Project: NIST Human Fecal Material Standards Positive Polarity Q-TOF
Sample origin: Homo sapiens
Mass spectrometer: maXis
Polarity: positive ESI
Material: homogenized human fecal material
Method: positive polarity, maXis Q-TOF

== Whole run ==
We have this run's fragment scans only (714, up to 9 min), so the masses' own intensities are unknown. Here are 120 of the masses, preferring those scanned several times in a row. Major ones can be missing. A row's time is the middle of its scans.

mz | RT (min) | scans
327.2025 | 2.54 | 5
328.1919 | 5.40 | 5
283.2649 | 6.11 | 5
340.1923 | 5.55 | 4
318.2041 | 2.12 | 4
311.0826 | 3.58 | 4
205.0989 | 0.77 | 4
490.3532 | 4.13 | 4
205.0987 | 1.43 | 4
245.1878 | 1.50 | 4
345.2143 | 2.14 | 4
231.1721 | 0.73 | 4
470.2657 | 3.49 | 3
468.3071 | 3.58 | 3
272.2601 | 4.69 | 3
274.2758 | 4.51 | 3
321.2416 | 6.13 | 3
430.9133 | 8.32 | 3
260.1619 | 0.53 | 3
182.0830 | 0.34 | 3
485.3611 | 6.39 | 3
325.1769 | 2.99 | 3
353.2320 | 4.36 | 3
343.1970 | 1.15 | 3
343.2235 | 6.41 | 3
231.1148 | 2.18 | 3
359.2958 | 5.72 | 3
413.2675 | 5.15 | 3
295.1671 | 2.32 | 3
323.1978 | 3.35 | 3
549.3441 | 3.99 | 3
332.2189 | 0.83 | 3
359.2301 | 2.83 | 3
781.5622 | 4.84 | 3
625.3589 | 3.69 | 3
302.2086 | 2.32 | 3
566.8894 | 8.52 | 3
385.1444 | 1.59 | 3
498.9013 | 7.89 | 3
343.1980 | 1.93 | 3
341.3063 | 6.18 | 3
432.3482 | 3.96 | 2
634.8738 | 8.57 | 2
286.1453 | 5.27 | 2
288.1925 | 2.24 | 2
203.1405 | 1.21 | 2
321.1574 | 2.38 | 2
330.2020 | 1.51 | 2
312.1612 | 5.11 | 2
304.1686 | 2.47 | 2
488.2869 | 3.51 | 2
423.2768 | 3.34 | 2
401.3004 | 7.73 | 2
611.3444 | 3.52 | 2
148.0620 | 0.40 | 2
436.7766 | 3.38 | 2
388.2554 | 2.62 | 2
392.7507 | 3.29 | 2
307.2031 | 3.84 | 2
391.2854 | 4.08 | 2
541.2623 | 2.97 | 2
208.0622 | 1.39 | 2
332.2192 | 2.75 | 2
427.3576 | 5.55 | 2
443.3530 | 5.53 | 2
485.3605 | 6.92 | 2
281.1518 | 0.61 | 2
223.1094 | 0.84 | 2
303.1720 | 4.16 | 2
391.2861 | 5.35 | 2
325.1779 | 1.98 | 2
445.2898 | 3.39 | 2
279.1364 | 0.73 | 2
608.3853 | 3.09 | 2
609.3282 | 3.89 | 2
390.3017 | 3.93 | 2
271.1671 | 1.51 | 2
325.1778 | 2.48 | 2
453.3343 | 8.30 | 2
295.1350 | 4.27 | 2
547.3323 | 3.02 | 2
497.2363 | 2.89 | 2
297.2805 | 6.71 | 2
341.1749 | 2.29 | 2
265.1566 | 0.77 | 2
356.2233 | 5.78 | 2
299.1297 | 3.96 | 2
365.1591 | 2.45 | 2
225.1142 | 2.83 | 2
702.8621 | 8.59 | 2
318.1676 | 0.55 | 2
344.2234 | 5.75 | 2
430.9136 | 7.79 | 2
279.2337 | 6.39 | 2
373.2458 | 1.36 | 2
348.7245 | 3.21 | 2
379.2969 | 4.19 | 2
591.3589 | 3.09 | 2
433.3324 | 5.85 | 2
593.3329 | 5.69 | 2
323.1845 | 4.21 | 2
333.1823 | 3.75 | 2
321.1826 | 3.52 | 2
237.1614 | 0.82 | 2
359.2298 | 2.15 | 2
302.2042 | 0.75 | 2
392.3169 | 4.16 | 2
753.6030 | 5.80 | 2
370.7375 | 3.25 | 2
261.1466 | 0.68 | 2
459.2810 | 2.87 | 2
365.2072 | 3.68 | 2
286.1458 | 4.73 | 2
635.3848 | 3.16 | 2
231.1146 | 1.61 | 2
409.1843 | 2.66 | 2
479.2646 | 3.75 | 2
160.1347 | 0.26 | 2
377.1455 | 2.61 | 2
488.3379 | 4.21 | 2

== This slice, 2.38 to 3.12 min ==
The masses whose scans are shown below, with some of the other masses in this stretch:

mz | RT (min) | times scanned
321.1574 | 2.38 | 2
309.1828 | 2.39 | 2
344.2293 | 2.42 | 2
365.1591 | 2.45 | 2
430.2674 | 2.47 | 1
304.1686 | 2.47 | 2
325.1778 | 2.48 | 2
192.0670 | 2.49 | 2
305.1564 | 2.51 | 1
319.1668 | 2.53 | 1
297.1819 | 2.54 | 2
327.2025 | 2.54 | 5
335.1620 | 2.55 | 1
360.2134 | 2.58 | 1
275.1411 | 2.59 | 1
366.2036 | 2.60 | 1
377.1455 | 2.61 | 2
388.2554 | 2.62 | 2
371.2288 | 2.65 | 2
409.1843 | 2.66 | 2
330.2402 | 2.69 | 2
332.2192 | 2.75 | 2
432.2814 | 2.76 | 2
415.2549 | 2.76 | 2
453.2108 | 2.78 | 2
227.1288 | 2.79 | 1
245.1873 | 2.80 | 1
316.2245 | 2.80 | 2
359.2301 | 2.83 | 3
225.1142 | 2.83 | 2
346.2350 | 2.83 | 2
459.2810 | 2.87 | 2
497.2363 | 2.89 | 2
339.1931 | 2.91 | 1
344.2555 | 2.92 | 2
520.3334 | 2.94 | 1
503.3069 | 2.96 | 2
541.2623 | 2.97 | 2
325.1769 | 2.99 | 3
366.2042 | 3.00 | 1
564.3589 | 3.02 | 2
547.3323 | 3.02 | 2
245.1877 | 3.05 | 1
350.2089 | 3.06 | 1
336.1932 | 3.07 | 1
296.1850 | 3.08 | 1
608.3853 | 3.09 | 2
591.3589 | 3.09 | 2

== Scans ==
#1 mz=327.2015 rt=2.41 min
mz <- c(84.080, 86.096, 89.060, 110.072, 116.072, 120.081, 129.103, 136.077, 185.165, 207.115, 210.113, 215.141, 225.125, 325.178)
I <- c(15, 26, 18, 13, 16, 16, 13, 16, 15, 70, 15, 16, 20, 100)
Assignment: Small ions: 116.072 C5H10NO2+, 89.060 C4H9O2+, 86.096 C5H12N+, 84.080 C5H10N+.

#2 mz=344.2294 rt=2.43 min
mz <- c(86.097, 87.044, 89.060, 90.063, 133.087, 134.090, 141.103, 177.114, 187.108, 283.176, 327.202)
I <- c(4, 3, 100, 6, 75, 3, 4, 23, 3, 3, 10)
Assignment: heptaethylene glycol, OCCOCCOCCOCCOCCOCCOCCO; C14H30O8, [M+NH4]+. No standard was run. Estimated probability 0.94. Class: Organooxygen compounds.
Structure candidates for C14H30O8 [M+NH4]+, most likely first: 94% heptaethylene glycol, OCCOCCOCCOCCOCCOCCOCCO; 6% not listed
Peaks: 327.202: C14H31O8+; 177.114: C8H17O4+; 133.087: C6H13O3+; 89.060: C4H9O2+

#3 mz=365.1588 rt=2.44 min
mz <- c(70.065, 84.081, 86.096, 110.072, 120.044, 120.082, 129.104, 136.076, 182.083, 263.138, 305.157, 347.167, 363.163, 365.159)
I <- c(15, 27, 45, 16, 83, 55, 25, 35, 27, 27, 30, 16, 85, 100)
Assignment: Comes out with scan 2, and together they fit one molecule, C14H30O8, as [M+NH4]+ there and [M+K]+ here. Without that clue: Small ions: 86.096 C5H12N+, 84.081 C5H10N+, 70.065 C4H8N+.

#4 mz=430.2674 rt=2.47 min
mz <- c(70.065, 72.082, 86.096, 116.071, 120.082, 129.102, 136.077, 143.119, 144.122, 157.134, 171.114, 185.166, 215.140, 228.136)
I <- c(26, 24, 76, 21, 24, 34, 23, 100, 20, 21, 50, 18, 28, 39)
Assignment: Likely formula C19H35N5O6 ([M+H]+, ion C19H36N5O6+). Estimated probability 0.82.
Peaks: 228.136: C10H18N3O3+; 215.140: C10H19N2O3+; 185.166: C10H21N2O+; 171.114: C8H15N2O2+; 157.134: C8H17N2O+; 143.119: C7H15N2O+; 136.077: C8H10NO+; 129.102: C6H13N2O+; 120.082: C8H10N+; 116.071: C5H10NO2+; 86.096: C5H12N+; 72.082: C4H10N+; 70.065: C4H8N+

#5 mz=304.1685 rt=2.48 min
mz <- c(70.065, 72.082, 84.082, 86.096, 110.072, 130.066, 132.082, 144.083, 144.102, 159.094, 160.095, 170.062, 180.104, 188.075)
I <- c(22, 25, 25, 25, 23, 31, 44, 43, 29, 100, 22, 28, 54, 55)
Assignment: Likely Val-trp, CC(C)C(N)C(=O)NC(Cc1c[nH]c2ccccc12)C(=O)O or a close isomer (C16H21N3O3, [M+H]+). Estimated probability 0.76.
Structure candidates, most likely first: 24% Val-trp, CC(C)C(N)C(=O)NC(Cc1c[nH]c2ccccc12)C(=O)O as [M+H]+; 9% 2-(2-aminopentanoylamino)-3-(1H-indol-3-yl)propanoic acid, CCCC(N)C(=O)NC(Cc1c[nH]c2ccccc12)C(=O)O as [M+H]+; 8% tryptophylvaline, CC(C)C(NC(=O)C(N)Cc1c[nH]c2ccccc12)C(=O)O as [M+H]+; 5% CC(=O)C=C(C)NC(Cc1c[nH]c2ccccc12)C(=O)O as [M+NH4]+; 54% not listed
Peaks: 180.104: C10H14NO2+; 170.062: C11H8NO+; 159.094: C10H11N2+; 144.102: C7H14NO2+; 144.083: C10H10N+; 132.082: C9H10N+; 130.066: C9H8N+; 110.072: C5H8N3+; 86.096: C5H12N+; 84.082: C5H10N+; 72.082: C4H10N+; 70.065: C4H8N+

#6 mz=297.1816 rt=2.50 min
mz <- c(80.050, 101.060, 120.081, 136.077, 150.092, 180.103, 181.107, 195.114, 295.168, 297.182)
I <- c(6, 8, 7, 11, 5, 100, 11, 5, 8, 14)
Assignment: Ion formula C15H25N2O4+; adduct and structure open. A better scan would help confirm this. Estimated probability 0.93.
Peaks: 297.182: C15H25N2O4+ (precursor); 195.114: C10H15N2O2+; 180.103: C10H14NO2+; 150.092: C9H12NO+; 136.077: C8H10NO+; 120.081: C8H10N+; 101.060: C5H9O2+; 80.050: C5H6N+

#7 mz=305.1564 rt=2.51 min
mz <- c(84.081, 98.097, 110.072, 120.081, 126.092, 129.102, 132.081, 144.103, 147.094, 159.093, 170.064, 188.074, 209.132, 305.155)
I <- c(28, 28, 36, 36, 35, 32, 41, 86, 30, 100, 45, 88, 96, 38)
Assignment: Small ions: 98.097 C6H12N+, 84.081 C5H10N+.

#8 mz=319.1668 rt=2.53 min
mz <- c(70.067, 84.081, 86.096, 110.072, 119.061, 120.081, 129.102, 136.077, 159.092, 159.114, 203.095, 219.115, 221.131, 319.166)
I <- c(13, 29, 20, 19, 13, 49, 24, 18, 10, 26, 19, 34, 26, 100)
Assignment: Small ions: 86.096 C5H12N+, 84.081 C5H10N+, 70.067 C4H8N+. Formula candidates: C17H23N2O4+, score 0.43.

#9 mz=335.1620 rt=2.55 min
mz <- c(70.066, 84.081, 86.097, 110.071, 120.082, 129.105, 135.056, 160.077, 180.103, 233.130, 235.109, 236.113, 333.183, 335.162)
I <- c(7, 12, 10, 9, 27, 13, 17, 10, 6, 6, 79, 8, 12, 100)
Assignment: Best ion formula, uncertain: C17H23N2O5+. This ion alone may not settle the call. Estimated probability 0.67.
Peaks: 335.162: C17H23N2O5+ (precursor); 235.109: C12H15N2O3+; 233.130: C13H17N2O2+; 180.103: C10H14NO2+; 160.077: C10H10NO+; 135.056: C7H7N2O+; 129.105: C6H13N2O+; 120.082: C8H10N+; 86.097: C5H12N+; 84.081: C5H10N+; 70.066: C4H8N+

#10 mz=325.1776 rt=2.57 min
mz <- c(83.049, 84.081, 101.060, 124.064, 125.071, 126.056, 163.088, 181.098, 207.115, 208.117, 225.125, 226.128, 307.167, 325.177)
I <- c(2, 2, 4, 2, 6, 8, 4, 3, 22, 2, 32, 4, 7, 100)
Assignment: Best ion formula, uncertain: C16H25N2O5+. A better scan would help confirm this. Estimated probability 0.57.
Peaks: 325.177: C16H25N2O5+ (precursor); 307.167: C16H23N2O4+; 225.125: C11H17N2O3+; 207.115: C11H15N2O2+; 181.098: C9H13N2O2+; 163.088: C9H11N2O+; 126.056: C6H8NO2+; 125.071: C6H9N2O+; 101.060: C5H9O2+; 84.081: C5H10N+; 83.049: C5H7O+

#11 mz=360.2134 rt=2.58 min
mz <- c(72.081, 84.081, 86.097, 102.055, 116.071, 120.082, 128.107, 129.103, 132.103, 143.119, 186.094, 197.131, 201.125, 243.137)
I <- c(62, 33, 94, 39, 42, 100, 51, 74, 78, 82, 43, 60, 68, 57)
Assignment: Likely formula C16H29N3O6 ([M+H]+, ion C16H30N3O6+). Estimated probability 0.78.
Peaks: 243.137: C11H19N2O4+; 201.125: C9H17N2O3+; 197.131: C10H17N2O2+; 186.094: C12H12NO+; 143.119: C7H15N2O+; 132.103: C6H14NO2+; 129.103: C6H13N2O+; 128.107: C7H14NO+; 120.082: C8H10N+; 116.071: C5H10NO2+; 102.055: C4H8NO2+; 86.097: C5H12N+; 84.081: C5H10N+; 72.081: C4H10N+

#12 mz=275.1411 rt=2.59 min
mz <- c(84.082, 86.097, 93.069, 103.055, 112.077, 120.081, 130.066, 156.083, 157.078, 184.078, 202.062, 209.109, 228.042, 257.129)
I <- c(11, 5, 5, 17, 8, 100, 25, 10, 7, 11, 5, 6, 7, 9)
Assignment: Likely formula C15H18N2O3 ([M+H]+, ion C15H19N2O3+). Estimated probability 0.83.
Peaks: 257.129: C15H17N2O2+; 209.109: C14H13N2+; 184.078: C12H10NO+; 157.078: C10H9N2+; 156.083: C11H10N+; 130.066: C9H8N+; 120.081: C8H10N+; 112.077: C6H10NO+; 103.055: C8H7+; 93.069: C7H9+; 86.097: C5H12N+; 84.082: C5H10N+

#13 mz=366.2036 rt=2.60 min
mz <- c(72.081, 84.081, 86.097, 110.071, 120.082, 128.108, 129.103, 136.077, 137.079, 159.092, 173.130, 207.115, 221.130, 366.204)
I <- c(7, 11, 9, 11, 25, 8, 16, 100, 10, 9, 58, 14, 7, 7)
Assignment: Likely formula C18H27N3O5 ([M+H]+, ion C18H28N3O5+). Estimated probability 0.97.
Structure candidates for C18H27N3O5 [M+H]+, most likely first: 5% Ala-Tyr-Leu, CC(C)CC(NC(=O)C(Cc1ccc(O)cc1)NC(=O)C(C)N)C(=O)O; 4% Ala-Tyr-Ile, CCC(C)C(NC(=O)C(Cc1ccc(O)cc1)NC(=O)C(C)N)C(=O)O; 4% Tyr-Ala-Leu, CC(C)CC(NC(=O)C(C)NC(=O)C(N)Cc1ccc(O)cc1)C(=O)O; 87% not listed
Peaks: 366.204: C18H28N3O5+ (precursor); 221.130: C12H17N2O2+; 207.115: C11H15N2O2+; 173.130: C8H17N2O2+; 159.092: C10H11N2+; 136.077: C8H10NO+; 129.103: C6H13N2O+; 128.108: C7H14NO+; 120.082: C8H10N+; 110.071: C5H8N3+; 86.097: C5H12N+; 84.081: C5H10N+; 72.081: C4H10N+

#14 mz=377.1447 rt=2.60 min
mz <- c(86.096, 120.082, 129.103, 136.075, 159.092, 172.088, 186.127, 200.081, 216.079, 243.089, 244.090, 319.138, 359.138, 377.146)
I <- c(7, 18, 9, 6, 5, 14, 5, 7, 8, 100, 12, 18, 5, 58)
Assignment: [M+H]+ of C17H20N4O6; best candidate, uncertain: Riboflavin, Cc1cc2nc3c(=O)[nH]c(=O)nc-3n(CC(O)C(O)C(O)CO)c2cc1C. Estimated probability 0.54. Class: Pteridines and derivatives. A better scan would help confirm this.
Structure candidates for C17H20N4O6 [M+H]+, most likely first: 54% Riboflavin, Cc1cc2nc3c(=O)[nH]c(=O)nc-3n(CC(O)C(O)C(O)CO)c2cc1C; 7% Cc1cc2nc3[nH]c(=O)n(CC(O)C(O)C(O)CO)c(=O)c3nc2cc1C; 6% Cc1cc2nc(-c3nnco3)c(=O)n(CC(O)C(O)C(O)CO)c2cc1C; 5% Cc1cccc2c1nc1c(=O)n(C)c(=O)nc-1n2CC(O)C(O)C(O)CO; 28% not listed
Peaks: 377.146: C17H21N4O6+ (precursor); 359.138: C17H19N4O5+; 216.079: C11H10N3O2+; 200.081: C11H10N3O+; 172.088: C10H10N3+; 159.092: C10H11N2+; 129.103: C6H13N2O+; 120.082: C8H10N+; 86.096: C5H12N+

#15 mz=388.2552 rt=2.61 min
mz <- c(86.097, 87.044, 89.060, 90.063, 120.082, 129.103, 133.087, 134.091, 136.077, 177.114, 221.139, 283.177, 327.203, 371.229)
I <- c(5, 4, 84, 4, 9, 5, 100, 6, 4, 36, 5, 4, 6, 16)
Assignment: Likely Octaethylene glycol, OCCOCCOCCOCCOCCOCCOCCOCCO (C16H34O9, [M+NH4]+). Estimated probability 0.88.
Structure candidates for C16H34O9 [M+NH4]+, most likely first: 88% Octaethylene glycol, OCCOCCOCCOCCOCCOCCOCCOCCO; 12% not listed
Peaks: 371.229: C16H35O9+; 327.203: C14H31O8+; 283.177: C12H27O7+; 177.114: C8H17O4+; 133.087: C6H13O3+; 89.060: C4H9O2+

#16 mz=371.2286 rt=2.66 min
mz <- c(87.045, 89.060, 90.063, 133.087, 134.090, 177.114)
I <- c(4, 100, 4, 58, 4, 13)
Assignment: Appears at about the same time as scan 15, and together they fit one molecule, C16H34O9, as [M+NH4]+ there and [M+H]+ here. Octaethylene glycol, OCCOCCOCCOCCOCCOCCOCCOCCO; C16H34O9, [M+H]+. No standard was run. Estimated probability 0.92.
Structure candidates for C16H34O9 [M+H]+, most likely first: 92% Octaethylene glycol, OCCOCCOCCOCCOCCOCCOCCOCCO; 8% not listed
Peaks: 177.114: C8H17O4+; 133.087: C6H13O3+; 89.060: C4H9O2+; 87.045: C4H7O2+

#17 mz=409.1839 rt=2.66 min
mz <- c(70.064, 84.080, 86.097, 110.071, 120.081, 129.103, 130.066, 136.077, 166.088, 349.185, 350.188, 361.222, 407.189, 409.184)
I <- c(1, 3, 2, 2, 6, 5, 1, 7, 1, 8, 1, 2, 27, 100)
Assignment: Comes out with scan 15, and together they fit one molecule, C16H34O9, as [M+NH4]+ there and [M+K]+ here. From this scan alone: Small ions: 86.097 C5H12N+, 84.080 C5H10N+, 70.064 C4H8N+.

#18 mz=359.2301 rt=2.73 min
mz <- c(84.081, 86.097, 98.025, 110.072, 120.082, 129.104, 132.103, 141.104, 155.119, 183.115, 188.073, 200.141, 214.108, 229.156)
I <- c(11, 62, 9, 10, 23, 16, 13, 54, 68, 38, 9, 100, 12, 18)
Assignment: Likely formula C16H30N4O5 ([M+H]+, ion C16H31N4O5+). Estimated probability 0.95.
Peaks: 229.156: C11H21N2O3+; 214.108: C10H16NO4+; 200.141: C9H18N3O2+; 188.073: C11H10NO2+; 183.115: C9H15N2O2+; 155.119: C8H15N2O+; 141.104: C7H13N2O+; 132.103: C6H14NO2+; 129.104: C6H13N2O+; 120.082: C8H10N+; 110.072: C5H8N3+; 98.025: C4H4NO2+; 86.097: C5H12N+; 84.081: C5H10N+

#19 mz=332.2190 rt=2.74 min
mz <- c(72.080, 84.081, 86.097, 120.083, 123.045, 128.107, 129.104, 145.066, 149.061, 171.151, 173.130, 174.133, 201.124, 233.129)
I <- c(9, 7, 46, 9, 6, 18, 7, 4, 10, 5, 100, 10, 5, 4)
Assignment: Likely formula C15H29N3O5 ([M+H]+, ion C15H30N3O5+). Estimated probability 0.92.
Structure candidates for C15H29N3O5 [M+H]+, most likely first: 16% Ser-Ile-Ile, CCC(C)C(NC(=O)C(NC(=O)C(N)CO)C(C)CC)C(=O)O; 10% Ser-Ile-Leu, CCC(C)C(NC(=O)C(N)CO)C(=O)NC(CC(C)C)C(=O)O; 4% Ser-Leu-Leu, CC(C)CC(NC(=O)C(CC(C)C)NC(=O)C(N)CO)C(=O)O; 4% Ser-Leu-Ile, CCC(C)C(NC(=O)C(CC(C)C)NC(=O)C(N)CO)C(=O)O; 66% not listed
Peaks: 201.124: C9H17N2O3+; 173.130: C8H17N2O2+; 171.151: C9H19N2O+; 149.061: C9H9O2+; 145.066: C10H9O+; 129.104: C6H13N2O+; 128.107: C7H14NO+; 123.045: C7H7O2+; 120.083: C8H10N+; 86.097: C5H12N+; 84.081: C5H10N+; 72.080: C4H10N+

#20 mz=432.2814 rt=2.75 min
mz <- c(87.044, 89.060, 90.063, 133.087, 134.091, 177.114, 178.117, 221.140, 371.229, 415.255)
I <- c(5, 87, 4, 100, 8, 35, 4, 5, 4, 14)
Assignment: Likely Nonaethylene glycol, OCCOCCOCCOCCOCCOCCOCCOCCOCCO (C18H38O10, [M+NH4]+). Estimated probability 0.88.
Structure candidates for C18H38O10 [M+NH4]+, most likely first: 88% Nonaethylene glycol, OCCOCCOCCOCCOCCOCCOCCOCCOCCO; 12% not listed
Peaks: 415.255: C18H39O10+; 221.140: C10H21O5+; 177.114: C8H17O4+; 133.087: C6H13O3+; 89.060: C4H9O2+; 87.044: C4H7O2+

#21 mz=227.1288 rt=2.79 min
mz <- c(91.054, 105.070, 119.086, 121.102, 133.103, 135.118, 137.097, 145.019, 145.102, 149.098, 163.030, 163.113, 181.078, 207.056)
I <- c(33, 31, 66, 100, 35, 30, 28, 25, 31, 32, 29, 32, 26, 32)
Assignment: Neutral losses: CH2O2 + H2O to 163.113. Formula candidates: C12H19O4+, score 0.43.

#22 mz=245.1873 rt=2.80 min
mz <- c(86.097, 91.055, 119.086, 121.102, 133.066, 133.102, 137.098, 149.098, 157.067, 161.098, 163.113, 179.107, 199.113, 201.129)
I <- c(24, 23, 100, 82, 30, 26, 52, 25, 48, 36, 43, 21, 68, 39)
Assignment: Likely formula C12H24N2O3 ([M+H]+, ion C12H25N2O3+). Estimated probability 0.77. Class: Carboxylic acids and derivatives. A better scan would help confirm this.
Peaks: 163.113: C11H15O+; 149.098: C10H13O+; 137.098: C9H13O+; 133.102: C10H13+; 133.066: C9H9O+; 121.102: C9H13+; 119.086: C9H11+; 91.055: C7H7+; 86.097: C5H12N+

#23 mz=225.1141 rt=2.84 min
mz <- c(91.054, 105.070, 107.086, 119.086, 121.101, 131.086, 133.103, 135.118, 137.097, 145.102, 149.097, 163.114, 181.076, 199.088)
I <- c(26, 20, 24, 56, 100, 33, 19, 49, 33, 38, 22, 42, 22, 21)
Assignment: Likely formula C12H16O4 ([M+H]+, ion C12H17O4+). Estimated probability 0.76.
Peaks: 163.114: C11H15O+; 149.097: C10H13O+; 145.102: C11H13+; 137.097: C9H13O+; 135.118: C10H15+; 133.103: C10H13+; 131.086: C10H11+; 121.101: C9H13+; 119.086: C9H11+; 107.086: C8H11+; 105.070: C8H9+; 91.054: C7H7+

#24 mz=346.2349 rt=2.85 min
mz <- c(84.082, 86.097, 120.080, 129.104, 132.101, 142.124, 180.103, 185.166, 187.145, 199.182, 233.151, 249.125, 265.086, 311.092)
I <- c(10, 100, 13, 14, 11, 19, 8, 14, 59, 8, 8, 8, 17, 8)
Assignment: Tentatively Thr-Leu-Ile, CCC(C)C(NC(=O)C(CC(C)C)NC(=O)C(N)C(C)O)C(=O)O or a related isomer (C16H31N3O5, [M+H]+). Estimated probability 0.52.
Peaks: 233.151: C10H21N2O4+; 199.182: C11H23N2O+; 187.145: C9H19N2O2+; 185.166: C10H21N2O+; 180.103: C10H14NO2+; 142.124: C8H16NO+; 129.104: C6H13N2O+; 120.080: C8H10N+; 86.097: C5H12N+; 84.082: C5H10N+

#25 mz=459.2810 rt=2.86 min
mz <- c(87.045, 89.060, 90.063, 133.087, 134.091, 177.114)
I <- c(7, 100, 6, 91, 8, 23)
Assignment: Level 3: C20H42O11 | [M+H]+ | decaethylene glycol or isomer | C(COCCOCCOCCO)OCCOCCOCCOCCOCCOCCO.
Peaks: 177.114: C8H17O4+; 133.087: C6H13O3+; 89.060: C4H9O2+; 87.045: C4H7O2+

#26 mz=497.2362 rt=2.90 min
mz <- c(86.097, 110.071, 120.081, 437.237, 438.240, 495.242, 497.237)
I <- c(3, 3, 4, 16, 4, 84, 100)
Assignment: Elutes with scan 25, and the two masses fit one molecule, C20H42O11, as [M+H]+ there and [M+K]+ here. The ion is then C20H42KO11+.

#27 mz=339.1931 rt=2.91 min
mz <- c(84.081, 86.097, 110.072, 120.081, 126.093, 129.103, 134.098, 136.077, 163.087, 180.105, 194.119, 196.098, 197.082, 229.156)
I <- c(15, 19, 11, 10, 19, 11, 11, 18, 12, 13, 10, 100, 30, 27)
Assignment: Small ions: 86.097 C5H12N+, 84.081 C5H10N+. Formula candidates: C17H27N2O5+, score 0.24.

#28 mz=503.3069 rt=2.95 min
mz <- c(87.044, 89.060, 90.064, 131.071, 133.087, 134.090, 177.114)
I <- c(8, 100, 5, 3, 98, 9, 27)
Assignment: undecaethylene glycol, C22H46O12, [M+H]+, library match (level 2). SMILES OCCOCCOCCOCCOCCOCCOCCOCCOCCOCCOCCO.
Peaks: 177.114: C8H17O4+; 133.087: C6H13O3+; 131.071: C6H11O3+; 89.060: C4H9O2+; 87.044: C4H7O2+

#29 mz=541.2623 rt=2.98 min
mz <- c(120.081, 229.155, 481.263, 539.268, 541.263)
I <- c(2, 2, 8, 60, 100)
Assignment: Appears at about the same time as scan 28, and together they fit one molecule, C22H46O12, as [M+H]+ there and [M+K]+ here. So this ion is probably C22H46KO12+.

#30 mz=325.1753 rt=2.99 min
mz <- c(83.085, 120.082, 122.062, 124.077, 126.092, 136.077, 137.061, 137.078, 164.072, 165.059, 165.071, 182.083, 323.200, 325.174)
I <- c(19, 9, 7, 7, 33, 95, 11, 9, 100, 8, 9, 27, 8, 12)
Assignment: Best ion formula, uncertain: C16H25N2O5+. The call may need more than this one scan. Estimated probability 0.62.
Peaks: 182.083: C9H12NO3+; 165.071: C13H9+; 164.072: C9H10NO2+; 137.061: C8H9O2+; 136.077: C8H10NO+; 126.092: C7H12NO+; 124.077: C7H10NO+; 122.062: C7H8NO+; 120.082: C8H10N+; 83.085: C6H11+

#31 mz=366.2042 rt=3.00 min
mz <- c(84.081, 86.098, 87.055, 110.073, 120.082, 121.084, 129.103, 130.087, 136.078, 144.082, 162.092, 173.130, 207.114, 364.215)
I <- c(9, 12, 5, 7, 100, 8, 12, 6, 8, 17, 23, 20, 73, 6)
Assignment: Likely formula C18H27N3O5 ([M+H]+, ion C18H28N3O5+). Estimated probability 0.95.
Structure candidates for C18H27N3O5 [M+H]+, most likely first: 23% Ser-Phe-Leu, CC(C)CC(NC(=O)C(Cc1ccccc1)NC(=O)C(N)CO)C(=O)O; 15% Ser-Phe-Ile, CCC(C)C(NC(=O)C(Cc1ccccc1)NC(=O)C(N)CO)C(=O)O; 62% not listed
Peaks: 207.114: C11H15N2O2+; 173.130: C8H17N2O2+; 162.092: C10H12NO+; 144.082: C10H10N+; 136.078: C8H10NO+; 130.087: C6H12NO2+; 129.103: C6H13N2O+; 120.082: C8H10N+; 110.073: C5H8N3+; 87.055: C3H7N2O+; 86.098: C5H12N+; 84.081: C5H10N+

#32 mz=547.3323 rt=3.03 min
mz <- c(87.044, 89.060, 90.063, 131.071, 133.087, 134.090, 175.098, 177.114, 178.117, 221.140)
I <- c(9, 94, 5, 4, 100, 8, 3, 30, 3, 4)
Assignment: Likely dodecaethylene glycol, OCCOCCOCCOCCOCCOCCOCCOCCOCCOCCOCCOCCO (C24H50O13, [M+H]+). Estimated probability 0.83. Class: Organooxygen compounds.
Structure candidates for C24H50O13 [M+H]+, most likely first: 83% dodecaethylene glycol, OCCOCCOCCOCCOCCOCCOCCOCCOCCOCCOCCOCCO; 17% not listed
Peaks: 177.114: C8H17O4+; 133.087: C6H13O3+; 89.060: C4H9O2+; 87.044: C4H7O2+

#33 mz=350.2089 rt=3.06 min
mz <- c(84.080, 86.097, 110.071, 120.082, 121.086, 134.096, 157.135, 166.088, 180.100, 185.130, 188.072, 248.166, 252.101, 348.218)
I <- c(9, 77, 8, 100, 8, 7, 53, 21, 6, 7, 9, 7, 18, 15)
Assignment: Tentatively Ala-Leu-Phe, CC(C)CC(NC(=O)C(C)N)C(=O)NC(Cc1ccccc1)C(=O)O or a related isomer (C18H27N3O4, [M+H]+). Estimated probability 0.52.
Structure candidates for C18H27N3O4 [M+H]+, most likely first: 6% Ala-Leu-Phe, CC(C)CC(NC(=O)C(C)N)C(=O)NC(Cc1ccccc1)C(=O)O; 5% Ala-Ile-Phe, CCC(C)C(NC(=O)C(C)N)C(=O)NC(Cc1ccccc1)C(=O)O; 5% Ala-Phe-Leu, CC(C)CC(NC(=O)C(Cc1ccccc1)NC(=O)C(C)N)C(=O)O; 4% Leu-Ala-Phe, CC(C)CC(N)C(=O)NC(C)C(=O)NC(Cc1ccccc1)C(=O)O; 80% not listed
Peaks: 252.101: C11H14N3O4+; 248.166: C15H22NO2+; 188.072: C11H10NO2+; 185.130: C9H17N2O2+; 180.100: C5H14N3O4+; 166.088: C9H12NO2+; 157.135: C8H17N2O+; 134.096: C9H12N+; 120.082: C8H10N+; 110.071: C5H8N3+; 86.097: C5H12N+; 84.080: C5H10N+

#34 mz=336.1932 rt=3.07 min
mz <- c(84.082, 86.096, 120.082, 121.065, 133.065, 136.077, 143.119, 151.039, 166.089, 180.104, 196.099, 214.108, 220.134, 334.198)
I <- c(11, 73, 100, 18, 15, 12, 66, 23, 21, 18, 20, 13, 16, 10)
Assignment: Tentatively Gly-Leu-Phe, CC(C)CC(NC(=O)CN)C(=O)NC(Cc1ccccc1)C(=O)O or a related isomer (C17H25N3O4, [M+H]+). Estimated probability 0.50.
Structure candidates for C17H25N3O4 [M+H]+, most likely first: 34% Gly-Leu-Phe, CC(C)CC(NC(=O)CN)C(=O)NC(Cc1ccccc1)C(=O)O; 16% Leu-Gly-Phe, CC(C)CC(N)C(=O)NCC(=O)NC(Cc1ccccc1)C(=O)O; 4% Ile-Gly-Phe, CCC(C)C(N)C(=O)NCC(=O)NC(Cc1ccccc1)C(=O)O; 4% Gly-Ile-Phe, CCC(C)C(NC(=O)CN)C(=O)NC(Cc1ccccc1)C(=O)O; 4% Phe-Gly-Leu, CC(C)CC(NC(=O)CNC(=O)C(N)Cc1ccccc1)C(=O)O; 38% not listed
Peaks: 220.134: C13H18NO2+; 214.108: C10H16NO4+; 196.099: C10H14NO3+; 180.104: C10H14NO2+; 166.089: C9H12NO2+; 151.039: C8H7O3+; 143.119: C7H15N2O+; 136.077: C8H10NO+; 133.065: C9H9O+; 121.065: C8H9O+; 120.082: C8H10N+; 86.096: C5H12N+; 84.082: C5H10N+

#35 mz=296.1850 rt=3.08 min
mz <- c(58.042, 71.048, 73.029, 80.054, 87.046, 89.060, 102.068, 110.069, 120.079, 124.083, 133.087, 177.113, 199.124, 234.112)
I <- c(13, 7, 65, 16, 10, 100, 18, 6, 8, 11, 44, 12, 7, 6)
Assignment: Small ions: 89.060 C4H9O2+, 87.046 C4H7O2+, 73.029 C3H5O2+. Formula candidates: C16H26NO4+, score 0.25.

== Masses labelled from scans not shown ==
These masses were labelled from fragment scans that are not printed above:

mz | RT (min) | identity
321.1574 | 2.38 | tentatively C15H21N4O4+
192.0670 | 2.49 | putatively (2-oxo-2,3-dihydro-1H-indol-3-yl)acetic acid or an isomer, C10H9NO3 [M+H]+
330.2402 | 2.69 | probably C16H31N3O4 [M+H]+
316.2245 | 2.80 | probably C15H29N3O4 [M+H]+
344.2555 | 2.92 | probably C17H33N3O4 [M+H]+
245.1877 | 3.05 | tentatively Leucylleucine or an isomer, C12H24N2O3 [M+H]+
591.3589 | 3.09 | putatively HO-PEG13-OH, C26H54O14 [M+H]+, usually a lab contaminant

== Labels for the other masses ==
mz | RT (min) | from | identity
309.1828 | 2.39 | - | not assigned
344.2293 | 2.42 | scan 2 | heptaethylene glycol, C14H30O8 [M+NH4]+, usually a lab contaminant
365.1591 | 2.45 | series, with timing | probably [M+K]+ of the molecule that gives 344.2293 (heptaethylene glycol), usually a lab contaminant
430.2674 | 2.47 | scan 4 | probably C19H35N5O6 [M+H]+
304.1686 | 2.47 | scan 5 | likely Val-trp or an isomer, C16H21N3O3 [M+H]+
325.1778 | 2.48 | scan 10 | tentatively C16H25N2O5+
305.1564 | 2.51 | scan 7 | not assigned
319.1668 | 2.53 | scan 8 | not assigned
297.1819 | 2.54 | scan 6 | probably C15H25N2O4+
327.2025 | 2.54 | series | likely an ethoxylated polymer, one of a series with steps of C2H4O
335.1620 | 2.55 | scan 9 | tentatively C17H23N2O5+
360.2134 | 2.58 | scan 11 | probably C16H29N3O6 [M+H]+
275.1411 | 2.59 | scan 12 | probably C15H18N2O3 [M+H]+
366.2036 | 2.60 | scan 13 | probably C18H27N3O5 [M+H]+
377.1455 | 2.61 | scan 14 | tentatively Riboflavin, C17H20N4O6 [M+H]+
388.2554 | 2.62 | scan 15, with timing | probably [M+NH4]+ of the molecule that gives 371.2288 (Octaethylene glycol), usually a lab contaminant
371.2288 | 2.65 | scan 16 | Octaethylene glycol, C16H34O9 [M+H]+, usually a lab contaminant
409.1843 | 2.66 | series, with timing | probably [M+K]+ of the molecule that gives 371.2288 (Octaethylene glycol), usually a lab contaminant
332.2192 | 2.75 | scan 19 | probably C15H29N3O5 [M+H]+
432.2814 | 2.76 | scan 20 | likely Nonaethylene glycol, C18H38O10 [M+NH4]+, usually a lab contaminant
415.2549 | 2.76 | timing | probably [M+H]+ of the molecule that gives 432.2814 (likely Nonaethylene glycol), usually a lab contaminant
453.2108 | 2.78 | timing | probably [M+K]+ of the molecule that gives 432.2814 (likely Nonaethylene glycol), usually a lab contaminant
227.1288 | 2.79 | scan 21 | not assigned
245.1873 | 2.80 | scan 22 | probably C12H24N2O3 [M+H]+
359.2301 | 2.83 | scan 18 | probably C16H30N4O5 [M+H]+
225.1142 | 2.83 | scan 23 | probably C12H16O4 [M+H]+
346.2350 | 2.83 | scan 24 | tentatively Thr-Leu-Ile or an isomer, C16H31N3O5 [M+H]+
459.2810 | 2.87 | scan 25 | tentatively decaethylene glycol or an isomer, C20H42O11 [M+H]+, usually a lab contaminant
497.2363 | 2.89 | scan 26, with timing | probably [M+K]+ of the molecule that gives 459.2810 (tentatively decaethylene glycol or an isomer), usually a lab contaminant
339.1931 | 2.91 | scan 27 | not assigned
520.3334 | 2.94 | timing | probably [M+NH4]+ of the molecule that gives 503.3069 (putatively undecaethylene glycol), usually a lab contaminant
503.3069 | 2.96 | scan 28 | putatively undecaethylene glycol, C22H46O12 [M+H]+, usually a lab contaminant
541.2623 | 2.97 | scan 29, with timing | probably [M+K]+ of the molecule that gives 503.3069 (putatively undecaethylene glycol), usually a lab contaminant
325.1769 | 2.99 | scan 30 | tentatively C16H25N2O5+
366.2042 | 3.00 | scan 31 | probably C18H27N3O5 [M+H]+
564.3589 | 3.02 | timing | probably [M+NH4]+ of the molecule that gives 547.3323 (likely dodecaethylene glycol), usually a lab contaminant
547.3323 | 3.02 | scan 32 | likely dodecaethylene glycol, C24H50O13 [M+H]+, usually a lab contaminant
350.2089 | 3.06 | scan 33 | tentatively Ala-Leu-Phe or an isomer, C18H27N3O4 [M+H]+
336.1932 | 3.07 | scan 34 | tentatively Gly-Leu-Phe or an isomer, C17H25N3O4 [M+H]+
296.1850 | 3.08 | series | likely an ethoxylated polymer, one of a series with steps of C2H4O
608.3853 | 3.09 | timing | probably [M+NH4]+ of the molecule that gives 591.3589 (putatively HO-PEG13-OH), usually a lab contaminant

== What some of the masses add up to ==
- At 2.42 min, 2 masses probably come from one molecule, heptaethylene glycol (C14H30O8), usually a lab contaminant: 344.2293 [M+NH4]+ and 365.1591 [M+K]+.
- At 2.65 min, 3 masses probably come from one molecule, Octaethylene glycol (C16H34O9), usually a lab contaminant: 371.2288 [M+H]+, 388.2554 [M+NH4]+ and 409.1843 [M+K]+.
- At 2.76 min, 3 masses probably come from one molecule, likely Nonaethylene glycol (C18H38O10), usually a lab contaminant: 432.2814 [M+NH4]+, 415.2549 [M+H]+ and 453.2108 [M+K]+.
- At 2.87 min, 2 masses probably come from one molecule, tentatively decaethylene glycol or an isomer (C20H42O11), usually a lab contaminant: 459.2810 [M+H]+ and 497.2363 [M+K]+.
- At 2.96 min, 3 masses probably come from one molecule, putatively undecaethylene glycol (C22H46O12), usually a lab contaminant: 503.3069 [M+H]+, 520.3334 [M+NH4]+ and 541.2623 [M+K]+.
- At 3.02 min, 2 masses probably come from one molecule, likely dodecaethylene glycol (C24H50O13), usually a lab contaminant: 547.3323 [M+H]+ and 564.3589 [M+NH4]+.
- At 3.09 min, 2 masses probably come from one molecule, putatively HO-PEG13-OH (C26H54O14), usually a lab contaminant: 591.3589 [M+H]+ and 608.3853 [M+NH4]+.